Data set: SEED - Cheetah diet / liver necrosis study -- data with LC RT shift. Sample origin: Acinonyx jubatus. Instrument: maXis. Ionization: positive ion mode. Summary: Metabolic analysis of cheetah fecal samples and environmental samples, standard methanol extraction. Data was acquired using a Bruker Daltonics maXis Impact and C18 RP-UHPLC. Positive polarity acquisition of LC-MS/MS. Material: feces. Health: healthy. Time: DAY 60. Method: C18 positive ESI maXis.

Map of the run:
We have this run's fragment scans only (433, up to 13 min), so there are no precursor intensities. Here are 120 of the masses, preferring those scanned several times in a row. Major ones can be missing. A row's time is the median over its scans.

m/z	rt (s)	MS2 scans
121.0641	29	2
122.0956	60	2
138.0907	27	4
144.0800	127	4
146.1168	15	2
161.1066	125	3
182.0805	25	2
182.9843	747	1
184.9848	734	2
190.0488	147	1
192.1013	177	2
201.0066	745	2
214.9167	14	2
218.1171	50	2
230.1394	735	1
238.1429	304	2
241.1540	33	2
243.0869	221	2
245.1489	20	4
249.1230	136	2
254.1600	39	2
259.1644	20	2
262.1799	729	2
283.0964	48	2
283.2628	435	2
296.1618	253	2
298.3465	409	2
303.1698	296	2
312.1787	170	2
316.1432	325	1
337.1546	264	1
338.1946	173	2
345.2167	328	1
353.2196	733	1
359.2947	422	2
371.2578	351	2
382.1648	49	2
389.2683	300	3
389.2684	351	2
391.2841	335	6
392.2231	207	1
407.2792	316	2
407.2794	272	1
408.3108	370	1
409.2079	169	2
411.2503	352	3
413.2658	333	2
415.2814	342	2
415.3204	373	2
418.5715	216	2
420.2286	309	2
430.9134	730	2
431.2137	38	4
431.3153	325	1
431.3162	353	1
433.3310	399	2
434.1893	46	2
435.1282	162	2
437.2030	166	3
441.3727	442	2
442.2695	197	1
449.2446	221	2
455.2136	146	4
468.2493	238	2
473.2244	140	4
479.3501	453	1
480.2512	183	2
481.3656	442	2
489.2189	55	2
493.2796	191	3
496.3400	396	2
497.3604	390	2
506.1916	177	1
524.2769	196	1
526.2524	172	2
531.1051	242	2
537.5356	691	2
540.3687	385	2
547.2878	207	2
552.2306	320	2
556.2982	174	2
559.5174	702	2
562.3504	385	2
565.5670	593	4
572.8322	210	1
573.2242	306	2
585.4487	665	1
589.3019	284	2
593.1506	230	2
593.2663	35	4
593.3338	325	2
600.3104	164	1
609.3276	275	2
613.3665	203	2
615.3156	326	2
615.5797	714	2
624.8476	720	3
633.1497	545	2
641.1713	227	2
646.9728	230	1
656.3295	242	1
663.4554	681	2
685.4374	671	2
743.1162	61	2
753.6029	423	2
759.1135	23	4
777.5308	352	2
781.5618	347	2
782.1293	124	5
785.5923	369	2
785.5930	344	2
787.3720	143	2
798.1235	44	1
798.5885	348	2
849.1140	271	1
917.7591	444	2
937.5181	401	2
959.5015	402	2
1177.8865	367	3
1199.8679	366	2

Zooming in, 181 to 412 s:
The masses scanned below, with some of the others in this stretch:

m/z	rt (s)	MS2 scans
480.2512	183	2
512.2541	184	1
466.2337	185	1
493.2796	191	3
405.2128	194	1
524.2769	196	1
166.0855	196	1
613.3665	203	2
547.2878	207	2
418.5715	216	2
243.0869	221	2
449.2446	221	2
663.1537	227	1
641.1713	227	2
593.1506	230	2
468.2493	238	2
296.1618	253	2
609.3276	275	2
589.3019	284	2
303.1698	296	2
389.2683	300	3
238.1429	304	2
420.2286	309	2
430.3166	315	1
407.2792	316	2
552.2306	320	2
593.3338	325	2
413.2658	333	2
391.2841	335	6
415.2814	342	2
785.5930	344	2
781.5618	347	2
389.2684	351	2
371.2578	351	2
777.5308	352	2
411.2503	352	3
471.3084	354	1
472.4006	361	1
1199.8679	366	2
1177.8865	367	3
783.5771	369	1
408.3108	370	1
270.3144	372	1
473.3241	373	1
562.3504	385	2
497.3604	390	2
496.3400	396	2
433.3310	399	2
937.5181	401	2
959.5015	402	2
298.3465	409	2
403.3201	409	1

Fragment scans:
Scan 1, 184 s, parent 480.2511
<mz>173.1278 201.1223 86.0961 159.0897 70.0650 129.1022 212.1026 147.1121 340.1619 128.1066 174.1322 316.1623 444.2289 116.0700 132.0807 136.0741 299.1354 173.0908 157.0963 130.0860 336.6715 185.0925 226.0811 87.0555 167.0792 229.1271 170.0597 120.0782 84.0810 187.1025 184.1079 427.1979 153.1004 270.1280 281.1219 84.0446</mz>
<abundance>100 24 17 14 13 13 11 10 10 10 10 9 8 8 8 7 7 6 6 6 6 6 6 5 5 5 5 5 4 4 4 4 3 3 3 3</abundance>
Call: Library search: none. No confident formula. By mass alone: 173.0908 C7H13N2O3+, 147.1121 C6H15N2O2+, 132.0807 C9H10N+, 130.0860 C6H12NO2+, 129.1022 C6H13N2O+, 116.0700 C5H10NO2+, 87.0555 C3H7N2O+, 86.0961 C5H12N+, 70.0650 C4H8N+.

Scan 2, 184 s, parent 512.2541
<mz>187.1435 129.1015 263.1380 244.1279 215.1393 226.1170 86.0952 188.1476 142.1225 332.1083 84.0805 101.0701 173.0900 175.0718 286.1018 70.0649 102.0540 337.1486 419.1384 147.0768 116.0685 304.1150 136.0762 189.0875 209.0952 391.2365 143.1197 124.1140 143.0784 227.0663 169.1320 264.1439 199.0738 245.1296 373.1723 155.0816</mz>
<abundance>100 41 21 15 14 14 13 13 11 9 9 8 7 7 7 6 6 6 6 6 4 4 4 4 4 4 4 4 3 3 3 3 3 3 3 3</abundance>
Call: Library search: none. No confident formula. By mass alone: 142.1225 C8H16NO+, 102.0540 C4H8NO2+, 101.0701 C4H9N2O+, 86.0952 C5H12N+, 84.0805 C5H10N+, 70.0649 C4H8N+.

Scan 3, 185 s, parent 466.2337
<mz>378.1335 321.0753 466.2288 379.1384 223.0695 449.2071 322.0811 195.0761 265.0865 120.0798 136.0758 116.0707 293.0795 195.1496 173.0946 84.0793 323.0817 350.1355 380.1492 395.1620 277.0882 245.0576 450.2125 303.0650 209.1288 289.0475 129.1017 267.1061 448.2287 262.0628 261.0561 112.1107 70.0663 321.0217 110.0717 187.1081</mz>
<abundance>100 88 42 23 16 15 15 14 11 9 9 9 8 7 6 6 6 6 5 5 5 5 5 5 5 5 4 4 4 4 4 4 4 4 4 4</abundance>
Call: Likely formula C26H31N3O5 ([M+H]+, ion C26H32N3O5+). A better scan would help confirm this. (p = 0.86).
Peak formulas, by exact mass:
  112.1107 C7H14N+
  116.0707 C5H10NO2+
  120.0798 C8H10N+
  129.1017 C6H13N2O+
  136.0758 C8H10NO+
  173.0946 C12H13O+
  195.0761 C9H11N2O3+
  209.1288 C11H17N2O2+
  223.0695 C10H11N2O4+
  245.0576 C17H9O2+
  293.0795 C18H13O4+
  321.0753 C19H13O5+
  350.1355 C21H20NO4+
  378.1335 C22H20NO5+ loss of C4H12N2
  380.1492 C22H22NO5+ loss of C4H10N2
  449.2071 C26H29N2O5+ loss of NH3
  466.2288 C26H32N3O5+ (precursor)
Structure candidates for C26H31N3O5 [M+H]+, most likely first:
  COc1cc2ccc1Oc1cc(ccc1O)C=CC(=O)NCCCCNCCCNC(=O)C=C2: 0.15
  COc1cc2ccc1C=CC(=O)NCCCCNCCCNC(=O)C=Cc1ccc(O)c(c1)O2: 0.13
  none of these: 0.72

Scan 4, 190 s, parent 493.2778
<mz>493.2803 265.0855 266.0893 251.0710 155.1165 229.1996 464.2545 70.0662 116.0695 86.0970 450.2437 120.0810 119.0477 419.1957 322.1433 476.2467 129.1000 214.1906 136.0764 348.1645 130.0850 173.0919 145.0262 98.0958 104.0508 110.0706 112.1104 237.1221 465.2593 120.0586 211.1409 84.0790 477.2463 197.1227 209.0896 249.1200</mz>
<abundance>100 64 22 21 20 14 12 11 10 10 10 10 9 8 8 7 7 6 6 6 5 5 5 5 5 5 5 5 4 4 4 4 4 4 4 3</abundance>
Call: Likely formula C28H36N4O4 ([M+H]+, ion C28H37N4O4+). (p = 0.89).
Peak formulas, by exact mass:
  86.0970 C5H12N+
  98.0958 C6H12N+
  110.0706 C5H8N3+
  116.0695 C5H10NO2+
  119.0477 C8H7O+
  120.0810 C8H10N+
  130.0850 C6H12NO2+
  155.1165 C8H15N2O+
  173.0919 C7H13N2O3+
  197.1227 C5H17N4O4+
  214.1906 C11H24N3O+
  237.1221 C12H17N2O3+
  265.0855 C17H13O3+
  322.1433 C20H20NO3+
  419.1957 C25H27N2O4+ loss of C3H10N2
  464.2545 C27H34N3O4+ loss of CH3N
  477.2463 C27H33N4O4+ loss of CH4
  493.2803 C28H37N4O4+ (precursor)
Structure candidates for C28H36N4O4 [M+H]+, most likely first:
  O=C1C2c3cc(ccc3OC2c2ccc(O)cc2)C2CC(O)=NCCCN1CCCCNCCCN2: 0.27
  O=C1CC2NCCCNCCCCN(CCCN1)C(=O)C=Cc1ccc(O)c(c1)Oc1ccc2cc1: 0.15
  O=C1CC2NCCCNCCCCN(CCCN1)C(=O)C1c3c(cccc32)OC1c1ccc(O)cc1: 0.14
  none of these: 0.44

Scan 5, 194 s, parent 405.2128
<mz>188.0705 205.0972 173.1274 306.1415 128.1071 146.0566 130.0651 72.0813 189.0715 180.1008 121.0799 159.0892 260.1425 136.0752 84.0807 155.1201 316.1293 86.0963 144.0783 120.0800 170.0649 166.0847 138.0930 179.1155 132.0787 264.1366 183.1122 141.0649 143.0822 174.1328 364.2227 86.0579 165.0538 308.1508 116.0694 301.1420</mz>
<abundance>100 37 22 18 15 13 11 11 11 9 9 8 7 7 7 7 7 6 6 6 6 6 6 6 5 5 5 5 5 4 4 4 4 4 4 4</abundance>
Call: [M+H]+ of C20H28N4O5; probably CC(C)C(N)C(=O)NC(C(=O)NC(Cc1c[nH]c2ccccc12)C(=O)O)C(C)O or a near isomer. (p = 0.70). Likely class: Polypeptides.
Peak formulas, by exact mass:
  72.0813 C4H10N+
  84.0807 C5H10N+
  86.0963 C5H12N+
  116.0694 C5H10NO2+
  120.0800 C8H10N+
  128.1071 C7H14NO+
  130.0651 C9H8N+
  136.0752 C8H10NO+
  141.0649 C6H9N2O2+
  165.0538 C9H9O3+
  166.0847 C9H12NO2+
  173.1274 C8H17N2O2+
  180.1008 C10H14NO2+
  183.1122 C9H15N2O2+
  188.0705 C11H10NO2+
  205.0972 C11H13N2O2+
  260.1425 C19H18N+
  264.1366 C18H18NO+
  306.1415 C15H20N3O4+ loss of C5H9NO

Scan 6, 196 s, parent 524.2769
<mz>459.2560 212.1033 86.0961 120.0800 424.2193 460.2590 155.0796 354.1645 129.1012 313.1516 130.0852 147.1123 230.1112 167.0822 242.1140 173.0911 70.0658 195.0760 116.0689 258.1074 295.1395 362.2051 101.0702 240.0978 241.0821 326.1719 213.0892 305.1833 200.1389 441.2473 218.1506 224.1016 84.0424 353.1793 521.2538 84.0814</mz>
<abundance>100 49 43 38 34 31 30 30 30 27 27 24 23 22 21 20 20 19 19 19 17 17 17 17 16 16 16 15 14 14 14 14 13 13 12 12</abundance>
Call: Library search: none. No confident formula. By mass alone: 173.0911 C7H13N2O3+, 120.0800 C8H10N+, 101.0702 C4H9N2O+, 86.0961 C5H12N+, 84.0814 C5H10N+, 70.0658 C4H8N+.

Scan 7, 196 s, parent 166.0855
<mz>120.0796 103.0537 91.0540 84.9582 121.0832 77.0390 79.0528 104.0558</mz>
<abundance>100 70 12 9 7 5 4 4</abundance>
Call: The ion is C9H12NO2+. May be an in-source fragment. (p = 1.00).
Peak formulas, by exact mass:
  77.0390 C6H5+ loss of C3H7NO2
  91.0540 C7H7+ loss of C2H5NO2
  103.0537 C8H7+ loss of CH5NO2
  120.0796 C8H10N+ loss of CH2O2

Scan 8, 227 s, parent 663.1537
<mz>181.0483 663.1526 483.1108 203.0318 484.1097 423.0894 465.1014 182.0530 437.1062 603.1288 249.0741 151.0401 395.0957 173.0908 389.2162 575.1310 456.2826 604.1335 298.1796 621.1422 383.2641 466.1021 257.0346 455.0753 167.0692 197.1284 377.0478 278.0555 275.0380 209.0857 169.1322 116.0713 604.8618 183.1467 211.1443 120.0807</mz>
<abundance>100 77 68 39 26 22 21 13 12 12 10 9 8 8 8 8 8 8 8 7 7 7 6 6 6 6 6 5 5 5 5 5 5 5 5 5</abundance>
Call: Likely formula C28H32O17 ([M+Na]+, ion C28H32NaO17+). (p = 0.94).
Peak formulas, by exact mass:
  167.0692 C9H11O3+
  181.0483 C9H9O4+
  249.0741 C13H13O5+
  275.0380 C10H11O9+
  395.0957 C18H19O10+
  455.0753 C17H20NaO13+
  575.1310 C25H28NaO14+ loss of C3H4O3
  603.1288 C26H28NaO15+ loss of C2H4O2
  663.1526 C28H32NaO17+ (precursor)

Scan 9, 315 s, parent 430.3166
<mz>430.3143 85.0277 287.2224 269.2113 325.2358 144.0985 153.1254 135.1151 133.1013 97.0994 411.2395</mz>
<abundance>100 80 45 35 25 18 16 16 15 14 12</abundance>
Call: The ion is C23H44NO6+. (p = 0.99).
Peak formulas, by exact mass:
  85.0277 C4H5O2+
  133.1013 C10H13+
  135.1151 C10H15+
  269.2113 C16H29O3+
  325.2358 C19H33O4+
  430.3143 C23H44NO6+ (precursor)

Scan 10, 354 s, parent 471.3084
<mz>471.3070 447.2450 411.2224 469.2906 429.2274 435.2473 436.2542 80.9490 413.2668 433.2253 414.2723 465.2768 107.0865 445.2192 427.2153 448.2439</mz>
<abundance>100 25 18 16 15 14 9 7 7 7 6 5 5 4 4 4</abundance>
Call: Best ion formula, uncertain: C27H44NaO5+. This ion alone may not settle the call.

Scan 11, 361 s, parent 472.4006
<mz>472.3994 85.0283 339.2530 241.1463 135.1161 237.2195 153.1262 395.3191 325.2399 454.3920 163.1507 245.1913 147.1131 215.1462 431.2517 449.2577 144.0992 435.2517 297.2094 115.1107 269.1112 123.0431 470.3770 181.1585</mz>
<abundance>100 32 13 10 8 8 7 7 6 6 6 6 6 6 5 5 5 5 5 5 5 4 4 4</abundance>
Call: Best ion formula, uncertain: C27H54NO5+.

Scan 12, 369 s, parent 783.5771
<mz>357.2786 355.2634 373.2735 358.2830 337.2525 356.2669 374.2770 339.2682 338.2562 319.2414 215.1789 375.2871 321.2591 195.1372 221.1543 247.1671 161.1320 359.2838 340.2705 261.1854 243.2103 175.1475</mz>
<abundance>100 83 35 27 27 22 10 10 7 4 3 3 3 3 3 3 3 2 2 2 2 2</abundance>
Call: Tentatively CC(CCC(=O)O)C1CCC2C3C(O)CC4CC(OC(=O)CCC(C)C5CCC6C7C(O)CC8CC(O)CCC8(C)C7CC(O)C56C)CCC4(C)C3CCC12C or a related isomer (C48H78O8, [M+H]+). (p = 0.52).
Peak formulas, by exact mass:
  337.2525 C24H33O+
  339.2682 C24H35O+
  355.2634 C24H35O2+
  357.2786 C24H37O2+
  373.2735 C24H37O3+
Structure candidates for C48H78O8 [M+H]+, most likely first:
  CC(CCC(=O)O)C1CCC2C3C(O)CC4CC(OC(=O)CCC(C)C5CCC6C7C(O)CC8CC(O)CCC8(C)C7CC(O)C56C)CCC4(C)C3CCC12C: 0.38
  CC(CCC(=O)OC1CCC2(C)C(C1)CC(O)C1C2CC(O)C2(C)C(C(C)CCC(=O)O)CCC12)C1CCC2C3CCC4CC(O)CCC4(C)C3CC(O)C12C: 0.10
  CC(CCC(=O)OC1CCC2(C)C(C1)CC(O)C1C2CC(O)C2(C)C(C(C)CCC(=O)O)CCC12)C1CCC2C3C(O)CC4CC(O)CCC4(C)C3CCC12C: 0.07
  none of these: 0.45

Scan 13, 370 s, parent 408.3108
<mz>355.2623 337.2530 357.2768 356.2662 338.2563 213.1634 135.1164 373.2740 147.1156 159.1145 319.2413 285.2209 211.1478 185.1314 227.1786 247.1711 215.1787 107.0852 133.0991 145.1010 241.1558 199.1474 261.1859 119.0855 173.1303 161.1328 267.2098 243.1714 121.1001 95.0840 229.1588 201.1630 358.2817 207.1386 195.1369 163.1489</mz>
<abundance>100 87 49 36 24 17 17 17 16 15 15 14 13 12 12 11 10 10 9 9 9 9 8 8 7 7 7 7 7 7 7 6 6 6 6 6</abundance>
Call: Tentatively 7alpha-hydroxy-3-oxo-5beta-cholan-24-oate, CC(CCC(=O)O)C1CCC2C3C(O)CC4CC(=O)CCC4(C)C3CCC12C or a related isomer (C24H38O4, [M+NH4]+). (p = 0.68).
Peak formulas, by exact mass:
  107.0852 C8H11+
  119.0855 C9H11+
  121.1001 C9H13+
  135.1164 C10H15+
  145.1010 C11H13+
  147.1156 C11H15+
  185.1314 C14H17+
  195.1369 C12H19O2+
  199.1474 C15H19+
  201.1630 C15H21+
  211.1478 C16H19+
  213.1634 C16H21+
  215.1787 C16H23+
  319.2413 C24H31+
  337.2530 C24H33O+
  355.2623 C24H35O2+ loss of 2 H2O + NH3
  373.2740 C24H37O3+ loss of H2O + NH3
Structure candidates for C24H38O4 [M+NH4]+, most likely first:
  7alpha-hydroxy-3-oxo-5beta-cholan-24-oate, CC(CCC(=O)O)C1CCC2C3C(O)CC4CC(=O)CCC4(C)C3CCC12C: 0.41
  12alpha-hydroxy-3-oxo-5beta-cholan-24-oate, CC(CCC(=O)O)C1CCC2C3CCC4CC(=O)CCC4(C)C3CC(O)C12C: 0.24
  3beta-Hydroxy-11-oxo-5beta-cholan-24-oic Acid, CC(CCC(=O)O)C1CCC2C3CCC4CC(O)CCC4(C)C3C(=O)CC12C: 0.06
  CC(CCC(=O)O)C1CCC2C3CC(=O)C4CC(O)CCC4(C)C3CCC12C: 0.05
  none of these: 0.24

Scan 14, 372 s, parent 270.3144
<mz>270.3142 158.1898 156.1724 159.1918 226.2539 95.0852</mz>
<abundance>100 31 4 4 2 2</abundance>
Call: Likely Dimethyldioctylammonium, CCCCCCCC[N+](C)(C)CCCCCCCC (C18H40N, [M]+). (p = 0.83). Likely class: Organonitrogen compounds.
Peak formulas, by exact mass:
  158.1898 C10H24N+
  270.3142 C18H40N+ (precursor)
Structure candidates for C18H40N [M]+, most likely first:
  Dimethyldioctylammonium, CCCCCCCC[N+](C)(C)CCCCCCCC: 0.83
  none of these: 0.17

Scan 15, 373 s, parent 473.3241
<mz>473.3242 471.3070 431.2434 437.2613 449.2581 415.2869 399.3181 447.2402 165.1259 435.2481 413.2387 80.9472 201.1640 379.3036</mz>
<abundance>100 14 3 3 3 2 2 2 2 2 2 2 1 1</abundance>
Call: Best ion formula, uncertain: C27H46NaO5+. A better scan would help confirm this.

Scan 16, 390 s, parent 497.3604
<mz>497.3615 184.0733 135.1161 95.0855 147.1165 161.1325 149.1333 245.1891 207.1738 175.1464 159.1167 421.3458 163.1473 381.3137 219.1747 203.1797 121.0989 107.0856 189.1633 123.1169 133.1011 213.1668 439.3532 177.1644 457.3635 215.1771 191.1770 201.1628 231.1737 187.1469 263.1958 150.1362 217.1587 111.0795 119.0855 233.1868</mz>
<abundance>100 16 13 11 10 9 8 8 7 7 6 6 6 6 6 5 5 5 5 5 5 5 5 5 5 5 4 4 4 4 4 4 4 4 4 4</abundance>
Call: Formula C32H48O4 ([M+H]+), rings plus double bonds: 9. No structure assigned.
Peak formulas, by exact mass:
  95.0855 C7H11+
  107.0856 C8H11+
  111.0795 C7H11O+
  119.0855 C9H11+
  123.1169 C9H15+
  133.1011 C10H13+
  135.1161 C10H15+
  147.1165 C11H15+
  159.1167 C12H15+
  161.1325 C12H17+
  163.1473 C12H19+
  175.1464 C13H19+
  187.1469 C14H19+
  189.1633 C14H21+
  201.1628 C15H21+
  203.1797 C15H23+
  207.1738 C14H23O+
  215.1771 C16H23+
  217.1587 C15H21O+
  219.1747 C15H23O+
  231.1737 C16H23O+
  245.1891 C17H25O+
  381.3137 C27H41O+
  421.3458 C30H45O+ loss of C2H4O3
  439.3532 C30H47O2+ loss of C2H2O2
  497.3615 C32H49O4+ (precursor)

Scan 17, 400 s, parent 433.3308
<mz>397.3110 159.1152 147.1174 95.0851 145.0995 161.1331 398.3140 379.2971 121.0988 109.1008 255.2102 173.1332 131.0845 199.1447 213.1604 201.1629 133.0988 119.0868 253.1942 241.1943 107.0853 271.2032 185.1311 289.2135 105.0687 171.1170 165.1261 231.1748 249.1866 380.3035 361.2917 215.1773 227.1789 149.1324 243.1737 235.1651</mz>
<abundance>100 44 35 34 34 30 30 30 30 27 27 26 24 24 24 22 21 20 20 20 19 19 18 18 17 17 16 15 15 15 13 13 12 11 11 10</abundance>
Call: Likely formula C27H46O5 ([M+H-H2O]+, ion C27H45O4+). (p = 0.78). Likely class: Steroids and steroid derivatives. A better scan would help confirm this.
Peak formulas, by exact mass:
  95.0851 C7H11+
  105.0687 C8H9+
  107.0853 C8H11+
  109.1008 C8H13+
  131.0845 C10H11+
  145.0995 C11H13+
  149.1324 C11H17+
  159.1152 C12H15+
  165.1261 C11H17O+
  171.1170 C13H15+
  185.1311 C14H17+
  201.1629 C15H21+
  215.1773 C16H23+
  227.1789 C17H23+
  231.1748 C16H23O+
  241.1943 C18H25+
  243.1737 C17H23O+
  255.2102 C19H27+
  271.2032 C19H27O+
  289.2135 C19H29O2+
  379.2971 C27H39O+ loss of 3 H2O
  380.3035 C27H40O+•
Structure candidates, most likely first:
  3beta,7alpha-Dihydroxy-5-cholestenoate, CC(CCCC(C)C1CCC2C3C(O)C=C4CC(O)CCC4(C)C3CCC12C)C(=O)O as [M+H]+: 0.08
  1beta,3alpha,7alpha-trihydroxy-5beta-cholestan-26-oic acid, CC(CCCC(C)C1CCC2C3C(O)CC4CC(O)CC(O)C4(C)C3CCC12C)C(=O)O as [M+H-H2O]+: 0.08
  3beta,4beta-dihydroxycholest-5-en-26-oate, CC(CCCC(C)C1CCC2C3CC=C4C(O)C(O)CCC4(C)C3CCC12C)C(=O)O as [M+H]+: 0.04
  none of these: 0.80

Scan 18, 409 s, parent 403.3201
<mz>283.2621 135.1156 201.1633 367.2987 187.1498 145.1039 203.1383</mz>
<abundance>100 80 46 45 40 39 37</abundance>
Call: Likely formula C26H42O3 ([M+H]+, ion C26H43O3+). (p = 0.72).
Peak formulas, by exact mass:
  135.1156 C10H15+
  201.1633 C15H21+
  283.2621 C18H35O2+
  367.2987 C26H39O+ loss of 2 H2O
Structure candidates for C26H42O3 [M+H]+, most likely first:
  C=C1C(O)CC(=CC=C2CCCC3(C)C2CCC3C(C)CCCC(C)O)CC1O: 0.31
  C=C1C(=CC=C2CCCC3(C)C2CCC3C(C)CCC(C)(C)O)CC(O)CC1O: 0.08
  C=C1C(O)CC(=CC=C2CCCC3(C)C2CCC3C(C)CCC(C)(C)O)CC1O: 0.05
  C=C1C(O)CC(=CC=C2CCCC3(C)C(CCCCC(C)(C)O)CCC23)CC1O: 0.05
  none of these: 0.51

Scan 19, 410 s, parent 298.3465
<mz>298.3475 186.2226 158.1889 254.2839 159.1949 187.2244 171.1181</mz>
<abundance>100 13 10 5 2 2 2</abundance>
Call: The ion is C20H44N+. A better scan would help confirm this.

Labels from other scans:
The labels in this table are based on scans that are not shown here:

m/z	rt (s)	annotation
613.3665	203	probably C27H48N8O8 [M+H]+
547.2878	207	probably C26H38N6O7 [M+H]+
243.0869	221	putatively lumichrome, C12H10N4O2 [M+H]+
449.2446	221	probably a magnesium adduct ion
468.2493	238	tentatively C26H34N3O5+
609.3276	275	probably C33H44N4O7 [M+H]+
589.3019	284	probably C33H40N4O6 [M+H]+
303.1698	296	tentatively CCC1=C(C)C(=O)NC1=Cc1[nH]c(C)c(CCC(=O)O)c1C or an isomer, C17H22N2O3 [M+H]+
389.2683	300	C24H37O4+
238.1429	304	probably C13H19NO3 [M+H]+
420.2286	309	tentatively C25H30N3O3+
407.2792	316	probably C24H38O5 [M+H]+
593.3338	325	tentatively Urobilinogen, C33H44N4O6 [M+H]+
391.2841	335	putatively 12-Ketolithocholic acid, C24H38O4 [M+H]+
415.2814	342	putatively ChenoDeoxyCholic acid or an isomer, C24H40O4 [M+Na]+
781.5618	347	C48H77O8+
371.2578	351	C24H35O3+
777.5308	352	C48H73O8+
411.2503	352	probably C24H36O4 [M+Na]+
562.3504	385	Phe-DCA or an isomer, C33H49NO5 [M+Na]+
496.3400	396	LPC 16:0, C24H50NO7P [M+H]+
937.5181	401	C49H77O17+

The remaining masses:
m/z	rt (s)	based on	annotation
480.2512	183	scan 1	unlabelled
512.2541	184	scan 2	unlabelled
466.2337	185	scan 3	probably C26H31N3O5 [M+H]+
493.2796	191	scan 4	probably C28H36N4O4 [M+H]+
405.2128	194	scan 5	likely CC(C)C(N)C(=O)NC(C(=O)NC(Cc1c[nH]c2ccccc12)C(=O)O)C(C)O or an isomer, C20H28N4O5 [M+H]+
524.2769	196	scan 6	unlabelled
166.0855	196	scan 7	C9H12NO2+
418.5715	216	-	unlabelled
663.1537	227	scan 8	probably C28H32O17 [M+Na]+
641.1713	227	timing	probably [M+H]+ of the molecule that gives 663.1537 (C28H32O17)
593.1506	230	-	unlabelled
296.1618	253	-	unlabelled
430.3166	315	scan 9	C23H44NO6+
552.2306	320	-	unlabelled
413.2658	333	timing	probably [M+Na]+ of the molecule that gives 391.2841 (putatively 12-Ketolithocholic acid)
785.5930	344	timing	probably [2M+H]+ of the molecule that gives 415.2814 (putatively ChenoDeoxyCholic acid or an isomer)
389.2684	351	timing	probably [M+H]+ of the molecule that gives 411.2503 (C24H36O4)
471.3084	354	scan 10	tentatively C27H44NaO5+
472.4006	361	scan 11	tentatively C27H54NO5+
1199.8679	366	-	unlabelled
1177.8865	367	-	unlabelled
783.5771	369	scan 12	tentatively CC(CCC(=O)O)C1CCC2C3C(O)CC4CC(OC(=O)CCC(C)C5CCC6C7C(O)CC8CC(O)CCC8(C)C7CC(O)C56C)CCC4(C)C3CCC12C or an isomer, C48H78O8 [M+H]+
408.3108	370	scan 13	tentatively 7alpha-hydroxy-3-oxo-5beta-cholan-24-oate or an isomer, C24H38O4 [M+NH4]+
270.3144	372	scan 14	likely Dimethyldioctylammonium, C18H40N [M]+, usually a lab contaminant
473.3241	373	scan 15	tentatively C27H46NaO5+
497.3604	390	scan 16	probably C32H48O4 [M+H]+
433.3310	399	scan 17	probably C27H46O5 [M+H-H2O]+
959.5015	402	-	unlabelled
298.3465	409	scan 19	probably C20H44N+
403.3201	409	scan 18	probably C26H42O3 [M+H]+

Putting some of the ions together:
- At 227 s, 2 masses probably come from one molecule, C28H32O17: 663.1537 [M+Na]+ and 641.1713 [M+H]+.
- At 335 s, 2 masses probably come from one molecule, putatively 12-Ketolithocholic acid (C24H38O4): 391.2841 [M+H]+ and 413.2658 [M+Na]+.
- At 342 s, 2 masses probably come from one molecule, putatively ChenoDeoxyCholic acid or an isomer (C24H40O4): 415.2814 [M+Na]+ and 785.5930 [2M+H]+.
- At 352 s, 2 masses probably come from one molecule, C24H36O4: 411.2503 [M+Na]+ and 389.2684 [M+H]+.